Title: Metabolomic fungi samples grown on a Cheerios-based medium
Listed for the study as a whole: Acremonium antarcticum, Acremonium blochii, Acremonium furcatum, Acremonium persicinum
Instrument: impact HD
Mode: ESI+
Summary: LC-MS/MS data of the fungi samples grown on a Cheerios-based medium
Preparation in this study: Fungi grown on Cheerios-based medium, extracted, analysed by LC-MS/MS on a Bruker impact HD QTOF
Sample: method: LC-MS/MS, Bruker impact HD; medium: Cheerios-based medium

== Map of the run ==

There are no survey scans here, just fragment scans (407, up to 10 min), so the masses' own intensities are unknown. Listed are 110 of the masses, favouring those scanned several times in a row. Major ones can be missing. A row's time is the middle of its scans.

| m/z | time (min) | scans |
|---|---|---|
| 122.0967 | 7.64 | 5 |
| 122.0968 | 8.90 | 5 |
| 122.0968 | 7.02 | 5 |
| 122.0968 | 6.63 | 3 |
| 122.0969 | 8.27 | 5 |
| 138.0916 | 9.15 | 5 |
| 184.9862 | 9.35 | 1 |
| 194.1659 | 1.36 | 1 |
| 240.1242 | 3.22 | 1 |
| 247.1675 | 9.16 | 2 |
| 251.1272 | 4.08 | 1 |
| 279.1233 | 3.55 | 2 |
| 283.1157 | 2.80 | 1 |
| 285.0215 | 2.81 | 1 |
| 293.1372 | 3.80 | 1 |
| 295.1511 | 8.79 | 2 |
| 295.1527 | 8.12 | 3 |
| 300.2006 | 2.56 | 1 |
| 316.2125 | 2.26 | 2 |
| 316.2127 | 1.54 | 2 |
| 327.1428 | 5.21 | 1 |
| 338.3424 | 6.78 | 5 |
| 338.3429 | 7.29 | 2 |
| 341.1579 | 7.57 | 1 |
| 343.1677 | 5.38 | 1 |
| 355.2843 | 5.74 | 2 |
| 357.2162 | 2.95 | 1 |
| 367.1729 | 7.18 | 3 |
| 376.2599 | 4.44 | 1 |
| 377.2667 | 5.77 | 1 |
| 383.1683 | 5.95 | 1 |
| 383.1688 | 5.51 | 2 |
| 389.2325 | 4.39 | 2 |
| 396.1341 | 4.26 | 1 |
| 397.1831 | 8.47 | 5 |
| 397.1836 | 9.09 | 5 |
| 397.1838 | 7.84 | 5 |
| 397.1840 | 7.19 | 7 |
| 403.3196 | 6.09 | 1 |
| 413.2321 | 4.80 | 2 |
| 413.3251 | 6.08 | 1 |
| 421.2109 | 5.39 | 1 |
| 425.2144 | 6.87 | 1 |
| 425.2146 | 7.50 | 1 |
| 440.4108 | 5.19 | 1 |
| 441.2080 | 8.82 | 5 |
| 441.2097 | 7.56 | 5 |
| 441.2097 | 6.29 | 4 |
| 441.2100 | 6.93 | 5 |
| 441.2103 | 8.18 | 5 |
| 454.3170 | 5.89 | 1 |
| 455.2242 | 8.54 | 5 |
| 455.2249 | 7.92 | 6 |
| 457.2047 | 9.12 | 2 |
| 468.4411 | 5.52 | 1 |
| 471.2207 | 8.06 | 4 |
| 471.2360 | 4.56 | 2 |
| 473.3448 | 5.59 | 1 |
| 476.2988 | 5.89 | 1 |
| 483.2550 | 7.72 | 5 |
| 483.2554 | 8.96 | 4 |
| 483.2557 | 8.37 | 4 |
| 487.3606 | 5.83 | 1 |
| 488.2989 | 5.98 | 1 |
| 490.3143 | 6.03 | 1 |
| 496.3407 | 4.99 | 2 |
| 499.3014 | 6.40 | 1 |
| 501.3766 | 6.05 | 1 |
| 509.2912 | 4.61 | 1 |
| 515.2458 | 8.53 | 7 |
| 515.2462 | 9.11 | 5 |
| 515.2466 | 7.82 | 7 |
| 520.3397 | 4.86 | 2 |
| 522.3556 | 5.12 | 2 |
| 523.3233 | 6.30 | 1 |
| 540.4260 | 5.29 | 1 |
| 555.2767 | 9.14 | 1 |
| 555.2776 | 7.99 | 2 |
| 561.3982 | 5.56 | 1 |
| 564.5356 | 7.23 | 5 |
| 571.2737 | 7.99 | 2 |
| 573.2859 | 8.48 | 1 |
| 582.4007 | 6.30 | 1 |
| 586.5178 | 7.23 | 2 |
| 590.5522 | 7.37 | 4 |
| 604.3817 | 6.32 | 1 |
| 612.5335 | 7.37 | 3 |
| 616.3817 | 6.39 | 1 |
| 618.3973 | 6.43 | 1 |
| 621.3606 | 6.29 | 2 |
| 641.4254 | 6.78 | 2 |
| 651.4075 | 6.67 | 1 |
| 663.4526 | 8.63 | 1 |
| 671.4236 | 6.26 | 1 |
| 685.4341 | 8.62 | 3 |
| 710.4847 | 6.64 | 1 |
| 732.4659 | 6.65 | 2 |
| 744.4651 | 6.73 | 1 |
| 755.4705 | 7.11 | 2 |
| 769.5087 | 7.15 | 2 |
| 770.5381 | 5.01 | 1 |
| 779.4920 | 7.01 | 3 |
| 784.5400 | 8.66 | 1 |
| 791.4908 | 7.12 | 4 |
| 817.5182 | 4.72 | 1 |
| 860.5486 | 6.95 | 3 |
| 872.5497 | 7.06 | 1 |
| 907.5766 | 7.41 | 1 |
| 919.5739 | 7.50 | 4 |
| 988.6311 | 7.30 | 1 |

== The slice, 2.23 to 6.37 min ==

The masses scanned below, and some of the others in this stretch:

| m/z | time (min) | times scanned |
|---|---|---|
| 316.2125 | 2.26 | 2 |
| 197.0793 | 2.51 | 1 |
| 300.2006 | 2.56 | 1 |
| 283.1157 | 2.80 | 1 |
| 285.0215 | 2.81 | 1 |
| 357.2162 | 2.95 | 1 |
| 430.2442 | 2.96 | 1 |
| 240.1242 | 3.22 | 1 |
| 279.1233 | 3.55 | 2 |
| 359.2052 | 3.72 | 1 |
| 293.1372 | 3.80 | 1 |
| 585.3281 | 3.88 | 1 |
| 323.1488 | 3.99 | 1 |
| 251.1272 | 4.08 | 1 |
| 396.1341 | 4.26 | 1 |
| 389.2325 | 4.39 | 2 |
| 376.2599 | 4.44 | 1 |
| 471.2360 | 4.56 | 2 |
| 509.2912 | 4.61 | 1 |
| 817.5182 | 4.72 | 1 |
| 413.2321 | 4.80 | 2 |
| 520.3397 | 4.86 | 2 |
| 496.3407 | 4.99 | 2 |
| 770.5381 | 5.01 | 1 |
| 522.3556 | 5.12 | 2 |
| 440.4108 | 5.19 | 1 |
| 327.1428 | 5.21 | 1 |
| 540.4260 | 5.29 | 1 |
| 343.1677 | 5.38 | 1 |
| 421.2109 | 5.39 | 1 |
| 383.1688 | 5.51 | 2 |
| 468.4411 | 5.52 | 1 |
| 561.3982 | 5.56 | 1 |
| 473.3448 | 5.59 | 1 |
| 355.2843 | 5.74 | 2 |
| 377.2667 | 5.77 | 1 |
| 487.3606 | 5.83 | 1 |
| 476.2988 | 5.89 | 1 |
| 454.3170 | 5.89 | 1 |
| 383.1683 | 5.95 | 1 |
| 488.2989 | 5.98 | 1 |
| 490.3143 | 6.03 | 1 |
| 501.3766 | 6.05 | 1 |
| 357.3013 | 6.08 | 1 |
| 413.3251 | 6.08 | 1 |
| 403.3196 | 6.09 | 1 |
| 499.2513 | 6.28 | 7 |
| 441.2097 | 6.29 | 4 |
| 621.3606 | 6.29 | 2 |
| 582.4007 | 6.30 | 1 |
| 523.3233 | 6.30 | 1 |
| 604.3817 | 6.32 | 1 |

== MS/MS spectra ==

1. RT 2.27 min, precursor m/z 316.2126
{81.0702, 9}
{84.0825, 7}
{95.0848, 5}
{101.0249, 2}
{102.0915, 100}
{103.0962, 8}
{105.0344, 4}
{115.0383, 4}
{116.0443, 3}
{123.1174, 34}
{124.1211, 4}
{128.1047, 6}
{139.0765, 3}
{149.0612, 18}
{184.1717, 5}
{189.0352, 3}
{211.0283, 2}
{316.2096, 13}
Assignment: Likely formula C16H29NO5 ([M+H]+, ion C16H30NO5+). Estimated probability 0.89. Likely class: Fatty Acyls.
Peak assignments:
  81.0702 C6H9+
  84.0825 C5H10N+
  95.0848 C7H11+
  102.0915 C5H12NO+
  105.0344 C7H5O+
  123.1174 C9H15+
  149.0612 C9H9O2+
  184.1717 C11H22NO+
  316.2096 precursor
Possible structures for C16H29NO5 [M+H]+ (probability):
  COC(=O)CCC(=O)OCCN1C(C)(C)CC(O)CC1(C)C (11%)
  CC1(C)CC(OC(=O)CCCC(=O)O)CC(C)(C)N1CCO (in silico) (3%)
  COC(=O)CCC(=O)OC1CC(C)(C)N(CCO)C(C)(C)C1 (in silico) (3%)
  not listed (83%)

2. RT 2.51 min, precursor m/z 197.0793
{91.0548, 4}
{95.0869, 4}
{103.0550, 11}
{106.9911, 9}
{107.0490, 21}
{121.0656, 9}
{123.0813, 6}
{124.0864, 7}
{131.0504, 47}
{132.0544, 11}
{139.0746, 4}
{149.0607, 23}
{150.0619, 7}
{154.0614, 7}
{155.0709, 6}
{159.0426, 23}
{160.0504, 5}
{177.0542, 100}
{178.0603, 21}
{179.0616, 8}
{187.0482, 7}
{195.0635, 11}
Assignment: Likely formula C10H12O4 ([M+H]+, ion C10H13O4+).

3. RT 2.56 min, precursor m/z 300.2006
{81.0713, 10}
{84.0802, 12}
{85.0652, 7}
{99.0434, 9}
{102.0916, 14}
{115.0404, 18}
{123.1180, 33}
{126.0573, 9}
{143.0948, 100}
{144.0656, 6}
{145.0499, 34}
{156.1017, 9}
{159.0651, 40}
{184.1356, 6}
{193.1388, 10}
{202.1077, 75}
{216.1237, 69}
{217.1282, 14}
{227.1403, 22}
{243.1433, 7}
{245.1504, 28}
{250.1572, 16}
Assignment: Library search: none. No formula scored well. By mass alone: 123.1180 C9H15+, 84.0802 C5H10N+, 81.0713 C6H9+.

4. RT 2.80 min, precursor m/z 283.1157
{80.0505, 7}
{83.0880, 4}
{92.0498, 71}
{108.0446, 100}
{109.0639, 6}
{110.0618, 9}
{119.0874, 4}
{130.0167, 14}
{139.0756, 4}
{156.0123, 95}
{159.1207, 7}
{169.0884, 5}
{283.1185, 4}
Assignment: Best ion formula, uncertain: C14H19O6+. Another ion of the same compound would help confirm this. Much of the strong signal is not assigned to this ion.

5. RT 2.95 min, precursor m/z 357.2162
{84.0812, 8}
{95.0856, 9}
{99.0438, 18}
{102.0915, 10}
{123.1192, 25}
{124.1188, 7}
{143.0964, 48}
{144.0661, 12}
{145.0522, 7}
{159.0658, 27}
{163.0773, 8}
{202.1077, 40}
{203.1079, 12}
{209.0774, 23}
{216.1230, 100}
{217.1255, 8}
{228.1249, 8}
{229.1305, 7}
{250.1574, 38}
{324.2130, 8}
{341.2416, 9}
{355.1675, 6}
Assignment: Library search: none. No formula scored well. By mass alone: 84.0812 C5H10N+.

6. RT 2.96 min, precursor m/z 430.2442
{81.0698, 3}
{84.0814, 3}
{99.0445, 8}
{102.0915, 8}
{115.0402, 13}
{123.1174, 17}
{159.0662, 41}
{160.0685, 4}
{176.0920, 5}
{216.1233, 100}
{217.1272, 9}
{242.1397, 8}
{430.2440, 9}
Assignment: [M+H]+ of C21H35NO8, probably COC(=O)CCC(=O)OCCN1C(C)(C)CC(OC(=O)CCC(=O)OC)CC1(C)C. Estimated probability 0.78. Likely class: Carboxylic acids and derivatives.
Peak assignments:
  99.0445 C5H7O2+
  102.0915 C5H12NO+
  115.0402 C5H7O3+
  123.1174 C9H15+
  159.0662 C7H11O4+
  176.0920 C7H14NO4+
  216.1233 C10H18NO4+
  242.1397 C12H20NO4+
  430.2440 precursor
Possible structures for C21H35NO8 [M+H]+ (probability):
  COC(=O)CCC(=O)OCCN1C(C)(C)CC(OC(=O)CCC(=O)OC)CC1(C)C (78%)
  not listed (22%)

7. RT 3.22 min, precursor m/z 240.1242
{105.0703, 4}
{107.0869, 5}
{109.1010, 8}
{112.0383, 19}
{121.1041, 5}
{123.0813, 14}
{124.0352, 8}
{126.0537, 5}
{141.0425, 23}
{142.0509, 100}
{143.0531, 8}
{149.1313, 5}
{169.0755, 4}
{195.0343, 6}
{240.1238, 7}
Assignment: [M+H]+ of C12H17NO4; best candidate, uncertain: Dihydroisoflavipucine, Cc1cc2c(c(=O)[nH]1)OC(C(O)CC(C)C)O2. Estimated probability 0.60. Likely class: Pyridines and derivatives.
Peak assignments:
  105.0703 C8H9+
  107.0869 C8H11+
  109.1010 C8H13+
  112.0383 C5H6NO2+
  123.0813 C8H11O+
  142.0509 C6H8NO3+ (loss of C6H10O)
  240.1238 precursor
Possible structures for C12H17NO4 [M+H]+ (probability):
  Dihydroisoflavipucine, Cc1cc2c(c(=O)[nH]1)OC(C(O)CC(C)C)O2 (60%)
  not listed (40%)

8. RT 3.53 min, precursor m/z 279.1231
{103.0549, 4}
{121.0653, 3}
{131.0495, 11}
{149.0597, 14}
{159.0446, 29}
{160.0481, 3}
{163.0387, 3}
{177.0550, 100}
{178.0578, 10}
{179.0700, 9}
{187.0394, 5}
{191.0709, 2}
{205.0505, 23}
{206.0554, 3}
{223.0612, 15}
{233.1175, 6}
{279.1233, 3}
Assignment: Likely formula C15H18O5 ([M+H]+, ion C15H19O5+). Estimated probability 0.77.
Peak assignments:
  103.0549 C8H7+
  131.0495 C9H7O+
  149.0597 C9H9O2+
  159.0446 C10H7O2+
  177.0550 C10H9O3+
  205.0505 C11H9O4+ (loss of C4H10O)
  223.0612 C11H11O5+ (loss of C4H8)
  233.1175 C14H17O3+ (loss of CH2O2)
  279.1233 precursor

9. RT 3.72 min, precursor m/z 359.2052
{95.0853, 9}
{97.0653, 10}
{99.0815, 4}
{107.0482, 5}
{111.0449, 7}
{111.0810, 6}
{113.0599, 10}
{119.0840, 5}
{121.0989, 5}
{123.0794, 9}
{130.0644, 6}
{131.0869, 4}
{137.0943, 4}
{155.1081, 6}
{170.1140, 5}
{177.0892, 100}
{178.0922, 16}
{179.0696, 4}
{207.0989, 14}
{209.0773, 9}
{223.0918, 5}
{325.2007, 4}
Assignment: Best ion formula, uncertain: C22H31O2S+. A better scan would help confirm this. Much of the strong signal is not assigned to this ion.

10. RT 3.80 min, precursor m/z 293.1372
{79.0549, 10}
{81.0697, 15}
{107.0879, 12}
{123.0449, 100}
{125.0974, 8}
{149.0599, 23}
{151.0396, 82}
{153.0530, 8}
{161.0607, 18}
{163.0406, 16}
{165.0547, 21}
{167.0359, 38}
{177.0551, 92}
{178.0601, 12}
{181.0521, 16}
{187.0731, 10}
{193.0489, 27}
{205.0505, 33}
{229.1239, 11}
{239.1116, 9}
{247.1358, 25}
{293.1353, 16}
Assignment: C16H20O5, [M+H]+: curvularin or an isomer (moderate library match). CC1CCCCCC(=O)c2c(O)cc(O)cc2CC(=O)O1. (Macrolides and analogues).
Peak assignments:
  79.0549 C6H7+
  81.0697 C6H9+
  125.0974 C8H13O+
  149.0599 C9H9O2+
  151.0396 C8H7O3+
  161.0607 C10H9O2+
  163.0406 C9H7O3+
  165.0547 C9H9O3+
  167.0359 C8H7O4+
  177.0551 C10H9O3+
  193.0489 C10H9O4+
  205.0505 C11H9O4+ (loss of C5H12O)
  229.1239 C15H17O2+ (loss of CH2O2 + H2O)
  247.1358 C15H19O3+ (loss of CH2O2)

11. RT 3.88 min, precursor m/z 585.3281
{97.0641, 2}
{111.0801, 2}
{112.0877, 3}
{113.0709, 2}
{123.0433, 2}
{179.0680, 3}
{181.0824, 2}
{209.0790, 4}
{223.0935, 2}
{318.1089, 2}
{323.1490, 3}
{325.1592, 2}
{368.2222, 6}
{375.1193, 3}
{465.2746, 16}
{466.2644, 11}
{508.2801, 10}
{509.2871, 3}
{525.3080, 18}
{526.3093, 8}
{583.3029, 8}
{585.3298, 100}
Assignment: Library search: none. Tentative formulas, best first: C31H45N4O7+, score 0.16. Losses from the precursor: C2H4O2 to 525.3080.

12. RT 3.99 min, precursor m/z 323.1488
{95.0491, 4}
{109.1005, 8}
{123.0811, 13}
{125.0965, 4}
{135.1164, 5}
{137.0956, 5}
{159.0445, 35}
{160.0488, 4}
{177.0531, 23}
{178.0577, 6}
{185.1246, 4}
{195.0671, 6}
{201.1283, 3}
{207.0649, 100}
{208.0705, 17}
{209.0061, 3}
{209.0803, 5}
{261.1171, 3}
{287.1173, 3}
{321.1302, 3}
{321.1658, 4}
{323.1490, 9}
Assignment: Likely formula C17H22O6 ([M+H]+, ion C17H23O6+). Estimated probability 0.95. Likely class: Isocoumarans.
Peak assignments:
  109.1005 C8H13+
  123.0811 C8H11O+
  135.1164 C10H15+
  137.0956 C9H13O+
  159.0445 C10H7O2+
  195.0671 C10H11O4+
  207.0649 C11H11O4+
  323.1490 precursor
Possible structures for C17H22O6 [M+H]+ (probability):
  Mycophendic acid, COc1c(C)c2c(c(O)c1CCC(C)CCC(=O)O)C(=O)OC2 (51%)
  COc1c(C)c2c(c(O)c1CCCCCCC(=O)O)C(=O)OC2 (4%)
  not listed (45%)

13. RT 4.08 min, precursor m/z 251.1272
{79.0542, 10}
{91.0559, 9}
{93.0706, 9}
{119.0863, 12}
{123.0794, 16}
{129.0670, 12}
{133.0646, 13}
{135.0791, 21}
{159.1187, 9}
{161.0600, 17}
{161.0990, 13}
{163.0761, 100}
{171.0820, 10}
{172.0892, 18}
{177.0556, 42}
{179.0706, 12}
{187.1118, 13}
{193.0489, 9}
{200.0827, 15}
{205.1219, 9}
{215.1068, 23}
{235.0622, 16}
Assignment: Likely formula C14H18O4 ([M+H]+, ion C14H19O4+). Estimated probability 0.82.
Peak assignments:
  79.0542 C6H7+
  91.0559 C7H7+
  93.0706 C7H9+
  119.0863 C9H11+
  123.0794 C8H11O+
  133.0646 C9H9O+
  159.1187 C12H15+ (loss of C2H4O4)
  161.0600 C10H9O2+ (loss of C4H10O2)
  163.0761 C10H11O2+ (loss of C4H8O2)
  171.0820 C12H11O+
  177.0556 C10H9O3+ (loss of C4H10O)
  187.1118 C13H15O+ (loss of CH2O2 + H2O)
  193.0489 C10H9O4+ (loss of C4H10)
  205.1219 C13H17O2+ (loss of CH2O2)
  215.1068 C14H15O2+ (loss of 2 H2O)
Possible structures for C14H18O4 [M+H]+ (probability):
  illioliganone A, C=CCC1=CC2(O)CC(O)C(C)(C)C(C1=O)C2=O (13%)
  not listed (87%)

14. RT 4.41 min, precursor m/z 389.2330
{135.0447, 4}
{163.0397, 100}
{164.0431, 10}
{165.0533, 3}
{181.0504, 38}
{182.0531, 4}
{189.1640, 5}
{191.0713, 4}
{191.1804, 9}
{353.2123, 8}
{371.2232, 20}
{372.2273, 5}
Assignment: Tentatively Mer-NF5003E, CC1CCC2C(C)(C)C(O)CCC2(C)C12Cc1c(O)cc(CO)c(C=O)c1O2 or a related isomer (C23H32O5, [M+H]+). Estimated probability 0.62.
Peak assignments:
  163.0397 C9H7O3+
  181.0504 C9H9O4+
  189.1640 C14H21+
  191.0713 C11H11O3+
  191.1804 C14H23+
  353.2123 C23H29O3+ (loss of 2 H2O)
  371.2232 C23H31O4+ (loss of H2O)
Possible structures for C23H32O5 [M+H]+ (probability):
  Mer-NF5003E, CC1CCC2C(C)(C)C(O)CCC2(C)C12Cc1c(O)cc(CO)c(C=O)c1O2 (36%)
  Myrothecisin D, CC1CCC2C(=CCC(O)C2(C)C)C1(C)Cc1c(O)cc(CO)c(C=O)c1O (19%)
  CC1CCC2C(C)(C)C(O)CCC2(C)C12Cc1c(cc(CO)c(C=O)c1O)O2 (13%)
  not listed (32%)

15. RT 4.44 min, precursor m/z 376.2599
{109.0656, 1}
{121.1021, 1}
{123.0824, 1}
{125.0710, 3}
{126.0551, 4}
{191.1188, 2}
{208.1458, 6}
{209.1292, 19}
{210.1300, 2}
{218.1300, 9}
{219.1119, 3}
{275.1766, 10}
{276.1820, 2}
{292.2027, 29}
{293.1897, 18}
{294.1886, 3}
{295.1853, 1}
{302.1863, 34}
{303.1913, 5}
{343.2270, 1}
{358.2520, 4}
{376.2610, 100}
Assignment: [M+H]+ of C21H33N3O3, probably CC(C)(C)C(=O)Nc1cc(NC(=O)C(C)(C)C)cc(NC(=O)C(C)(C)C)c1. Estimated probability 0.70. Likely class: Benzene and substituted derivatives.
Peak assignments:
  125.0710 C6H9N2O+
  126.0551 C6H8NO2+
  191.1188 C11H15N2O+
  208.1458 C11H18N3O+
  209.1292 C11H17N2O2+
  218.1300 C12H16N3O+
  219.1119 C12H15N2O2+
  275.1766 C16H23N2O2+
  292.2027 C16H26N3O2+ (loss of C5H8O)
  294.1886 C20H24NO+
  302.1863 C17H24N3O2+ (loss of C4H10O)
  358.2520 C21H32N3O2+ (loss of H2O)
  376.2610 precursor
Possible structures for C21H33N3O3 [M+H]+ (probability):
  CC(C)(C)C(=O)Nc1cc(NC(=O)C(C)(C)C)cc(NC(=O)C(C)(C)C)c1 (70%)
  not listed (30%)

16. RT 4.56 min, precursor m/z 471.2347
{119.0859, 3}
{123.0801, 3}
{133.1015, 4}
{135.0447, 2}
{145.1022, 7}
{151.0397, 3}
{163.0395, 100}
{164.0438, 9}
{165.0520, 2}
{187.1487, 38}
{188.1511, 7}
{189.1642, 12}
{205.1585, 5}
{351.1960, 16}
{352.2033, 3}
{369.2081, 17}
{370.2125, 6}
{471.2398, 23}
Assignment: The ion is C27H35O7+. Estimated probability 0.99. Likely class: Benzofurans.
Peak assignments:
  145.1022 C11H13+
  163.0395 C9H7O3+
  187.1487 C14H19+
  189.1642 C14H21+
  205.1585 C14H21O+
  351.1960 C23H27O3+
  369.2081 C23H29O4+
  471.2398 precursor

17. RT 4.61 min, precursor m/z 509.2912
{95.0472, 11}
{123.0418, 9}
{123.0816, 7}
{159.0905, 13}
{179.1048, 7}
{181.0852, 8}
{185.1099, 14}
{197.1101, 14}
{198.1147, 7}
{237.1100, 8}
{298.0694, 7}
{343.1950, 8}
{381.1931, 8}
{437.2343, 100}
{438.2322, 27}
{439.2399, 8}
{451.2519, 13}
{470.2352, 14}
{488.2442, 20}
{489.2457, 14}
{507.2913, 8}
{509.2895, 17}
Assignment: Best ion formula, uncertain: C29H42NaO6+. Another ion of the same compound would help confirm this.

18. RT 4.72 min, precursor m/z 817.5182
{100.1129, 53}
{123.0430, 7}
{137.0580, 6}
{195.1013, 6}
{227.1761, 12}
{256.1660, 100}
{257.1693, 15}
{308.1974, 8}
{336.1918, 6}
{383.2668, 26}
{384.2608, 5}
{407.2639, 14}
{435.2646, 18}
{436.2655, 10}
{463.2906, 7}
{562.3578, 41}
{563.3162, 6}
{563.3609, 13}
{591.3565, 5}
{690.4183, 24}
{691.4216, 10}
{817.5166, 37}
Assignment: Best ion formula, uncertain: C41H69N8O9+. Estimated probability 0.66.
Peak assignments:
  100.1129 C6H14N+
  227.1761 C12H23N2O2+
  256.1660 C12H22N3O3+
  308.1974 C16H26N3O3+
  817.5166 precursor

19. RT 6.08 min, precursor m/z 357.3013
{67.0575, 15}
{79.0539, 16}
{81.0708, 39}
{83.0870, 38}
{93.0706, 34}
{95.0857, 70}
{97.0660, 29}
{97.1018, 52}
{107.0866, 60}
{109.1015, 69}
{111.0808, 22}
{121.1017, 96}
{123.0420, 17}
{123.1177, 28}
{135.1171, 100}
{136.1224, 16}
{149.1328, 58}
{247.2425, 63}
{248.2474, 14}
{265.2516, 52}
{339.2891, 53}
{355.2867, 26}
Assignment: Level 3: C21H40O4 | [M+H]+ | MG 18:1 or isomer.
Peak assignments:
  81.0708 C6H9+
  83.0870 C6H11+
  93.0706 C7H9+
  95.0857 C7H11+
  97.0660 C6H9O+
  97.1018 C7H13+
  107.0866 C8H11+
  109.1015 C8H13+
  111.0808 C7H11O+
  121.1017 C9H13+
  123.1177 C9H15+
  135.1171 C10H15+
  149.1328 C11H17+
  247.2425 C18H31+
  265.2516 C18H33O+ (loss of C3H8O3)
  339.2891 C21H39O3+ (loss of H2O)

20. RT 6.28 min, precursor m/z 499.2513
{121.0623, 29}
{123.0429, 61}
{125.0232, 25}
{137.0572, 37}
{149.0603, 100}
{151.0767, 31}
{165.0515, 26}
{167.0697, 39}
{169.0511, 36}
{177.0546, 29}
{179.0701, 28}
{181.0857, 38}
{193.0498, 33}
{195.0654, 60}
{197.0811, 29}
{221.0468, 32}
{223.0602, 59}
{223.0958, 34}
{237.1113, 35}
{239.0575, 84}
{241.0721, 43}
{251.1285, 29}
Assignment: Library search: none. Tentative formulas, best first: C23H40NaO10+, score 0.13.

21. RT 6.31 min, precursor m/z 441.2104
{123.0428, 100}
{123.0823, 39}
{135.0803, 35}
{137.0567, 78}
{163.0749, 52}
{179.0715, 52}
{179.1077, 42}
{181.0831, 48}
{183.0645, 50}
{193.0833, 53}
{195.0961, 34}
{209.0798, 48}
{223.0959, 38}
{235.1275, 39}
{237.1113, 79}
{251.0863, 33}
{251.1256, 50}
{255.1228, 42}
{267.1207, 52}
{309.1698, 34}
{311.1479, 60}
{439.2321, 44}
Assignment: Likely formula C20H34O9 ([M+Na]+, ion C20H34NaO9+). A better scan would help confirm this. Estimated probability 0.81.
Peak assignments:
  123.0823 C8H11O+
  135.0803 C9H11O+
  179.1077 C11H15O2+
  193.0833 C9H14NaO3+
  251.1256 C12H20NaO4+
  267.1207 C12H20NaO5+

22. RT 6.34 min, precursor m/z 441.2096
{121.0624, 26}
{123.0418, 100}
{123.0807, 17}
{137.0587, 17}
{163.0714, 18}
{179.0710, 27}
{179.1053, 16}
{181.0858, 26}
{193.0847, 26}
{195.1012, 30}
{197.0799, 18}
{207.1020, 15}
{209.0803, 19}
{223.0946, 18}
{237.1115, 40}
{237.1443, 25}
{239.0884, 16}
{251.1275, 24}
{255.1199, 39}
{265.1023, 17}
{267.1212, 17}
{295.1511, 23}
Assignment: Likely formula C20H34O9 ([M+Na]+, ion C20H34NaO9+). A better scan would help confirm this. Estimated probability 0.81.
Peak assignments:
  121.0624 C6H10NaO+
  123.0807 C8H11O+
  179.1053 C9H16NaO2+
  193.0847 C9H14NaO3+
  223.0946 C10H16NaO4+
  295.1511 C14H24NaO5+

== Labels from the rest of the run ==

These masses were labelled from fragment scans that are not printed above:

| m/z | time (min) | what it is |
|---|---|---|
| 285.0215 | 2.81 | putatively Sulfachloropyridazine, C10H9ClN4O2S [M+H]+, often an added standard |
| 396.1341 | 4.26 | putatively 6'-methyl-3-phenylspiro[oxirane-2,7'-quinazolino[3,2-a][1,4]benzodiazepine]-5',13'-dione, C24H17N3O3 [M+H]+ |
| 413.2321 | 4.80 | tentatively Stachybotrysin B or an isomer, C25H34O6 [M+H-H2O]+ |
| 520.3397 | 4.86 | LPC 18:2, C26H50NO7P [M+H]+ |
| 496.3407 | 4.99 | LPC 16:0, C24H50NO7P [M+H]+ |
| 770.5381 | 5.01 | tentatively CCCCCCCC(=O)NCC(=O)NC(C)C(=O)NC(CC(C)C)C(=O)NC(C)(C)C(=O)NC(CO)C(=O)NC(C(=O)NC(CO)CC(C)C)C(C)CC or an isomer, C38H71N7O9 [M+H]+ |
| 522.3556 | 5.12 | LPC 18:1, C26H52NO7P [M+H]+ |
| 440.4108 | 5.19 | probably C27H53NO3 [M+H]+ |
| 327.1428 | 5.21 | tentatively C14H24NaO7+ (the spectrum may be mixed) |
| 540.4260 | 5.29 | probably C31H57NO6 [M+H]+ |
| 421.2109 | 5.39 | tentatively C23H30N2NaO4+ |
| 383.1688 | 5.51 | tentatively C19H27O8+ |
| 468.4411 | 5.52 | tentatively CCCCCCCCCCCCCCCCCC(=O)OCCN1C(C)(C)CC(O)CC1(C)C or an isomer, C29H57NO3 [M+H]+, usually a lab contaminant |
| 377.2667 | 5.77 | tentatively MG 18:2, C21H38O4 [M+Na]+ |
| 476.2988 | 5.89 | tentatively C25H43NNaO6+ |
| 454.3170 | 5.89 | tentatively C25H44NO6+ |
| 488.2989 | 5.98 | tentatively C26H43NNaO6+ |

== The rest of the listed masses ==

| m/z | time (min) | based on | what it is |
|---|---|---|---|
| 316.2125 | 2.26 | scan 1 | probably C16H29NO5 [M+H]+ |
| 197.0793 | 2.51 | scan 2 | probably C10H12O4 [M+H]+ |
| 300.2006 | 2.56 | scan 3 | unassigned |
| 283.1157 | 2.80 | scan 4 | tentatively C14H19O6+ (the spectrum may be mixed) |
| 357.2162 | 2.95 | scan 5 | unassigned |
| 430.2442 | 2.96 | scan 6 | likely COC(=O)CCC(=O)OCCN1C(C)(C)CC(OC(=O)CCC(=O)OC)CC1(C)C, C21H35NO8 [M+H]+, usually a lab contaminant |
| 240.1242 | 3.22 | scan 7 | tentatively Dihydroisoflavipucine, C12H17NO4 [M+H]+ |
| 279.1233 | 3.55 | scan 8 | probably C15H18O5 [M+H]+ |
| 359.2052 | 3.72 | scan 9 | tentatively C22H31O2S+ (the spectrum may be mixed) |
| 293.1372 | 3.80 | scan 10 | tentatively curvularin or an isomer, C16H20O5 [M+H]+ |
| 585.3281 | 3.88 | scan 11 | unassigned |
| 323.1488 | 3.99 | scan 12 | probably C17H22O6 [M+H]+ |
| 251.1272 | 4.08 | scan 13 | probably C14H18O4 [M+H]+ |
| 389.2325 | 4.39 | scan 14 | tentatively Mer-NF5003E or an isomer, C23H32O5 [M+H]+ |
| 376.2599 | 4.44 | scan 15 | likely CC(C)(C)C(=O)Nc1cc(NC(=O)C(C)(C)C)cc(NC(=O)C(C)(C)C)c1, C21H33N3O3 [M+H]+, usually a lab contaminant |
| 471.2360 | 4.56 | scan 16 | C27H35O7+ |
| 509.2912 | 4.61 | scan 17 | tentatively C29H42NaO6+ |
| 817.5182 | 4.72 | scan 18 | tentatively C41H69N8O9+ |
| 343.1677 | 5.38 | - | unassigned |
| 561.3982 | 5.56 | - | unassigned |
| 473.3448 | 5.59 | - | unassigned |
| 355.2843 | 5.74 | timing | probably [M+H]+ of the molecule that gives 377.2667 (tentatively MG 18:2) |
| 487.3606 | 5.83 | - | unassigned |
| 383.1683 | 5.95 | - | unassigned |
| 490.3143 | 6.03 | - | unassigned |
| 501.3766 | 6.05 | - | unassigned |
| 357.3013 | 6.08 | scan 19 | tentatively MG 18:1 or an isomer, C21H40O4 [M+H]+ |
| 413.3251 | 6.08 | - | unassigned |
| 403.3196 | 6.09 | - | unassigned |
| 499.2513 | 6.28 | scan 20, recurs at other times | unassigned (perhaps background, or a peak's tail) |
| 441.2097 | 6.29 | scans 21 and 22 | probably C20H34O9 [M+Na]+ |
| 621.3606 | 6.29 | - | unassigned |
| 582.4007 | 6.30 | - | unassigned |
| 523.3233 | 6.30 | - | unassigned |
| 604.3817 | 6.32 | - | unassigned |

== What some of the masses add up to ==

- At 5.77 min, 2 masses probably come from one molecule, tentatively MG 18:2 (C21H38O4): 377.2667 [M+Na]+ and 355.2843 [M+H]+.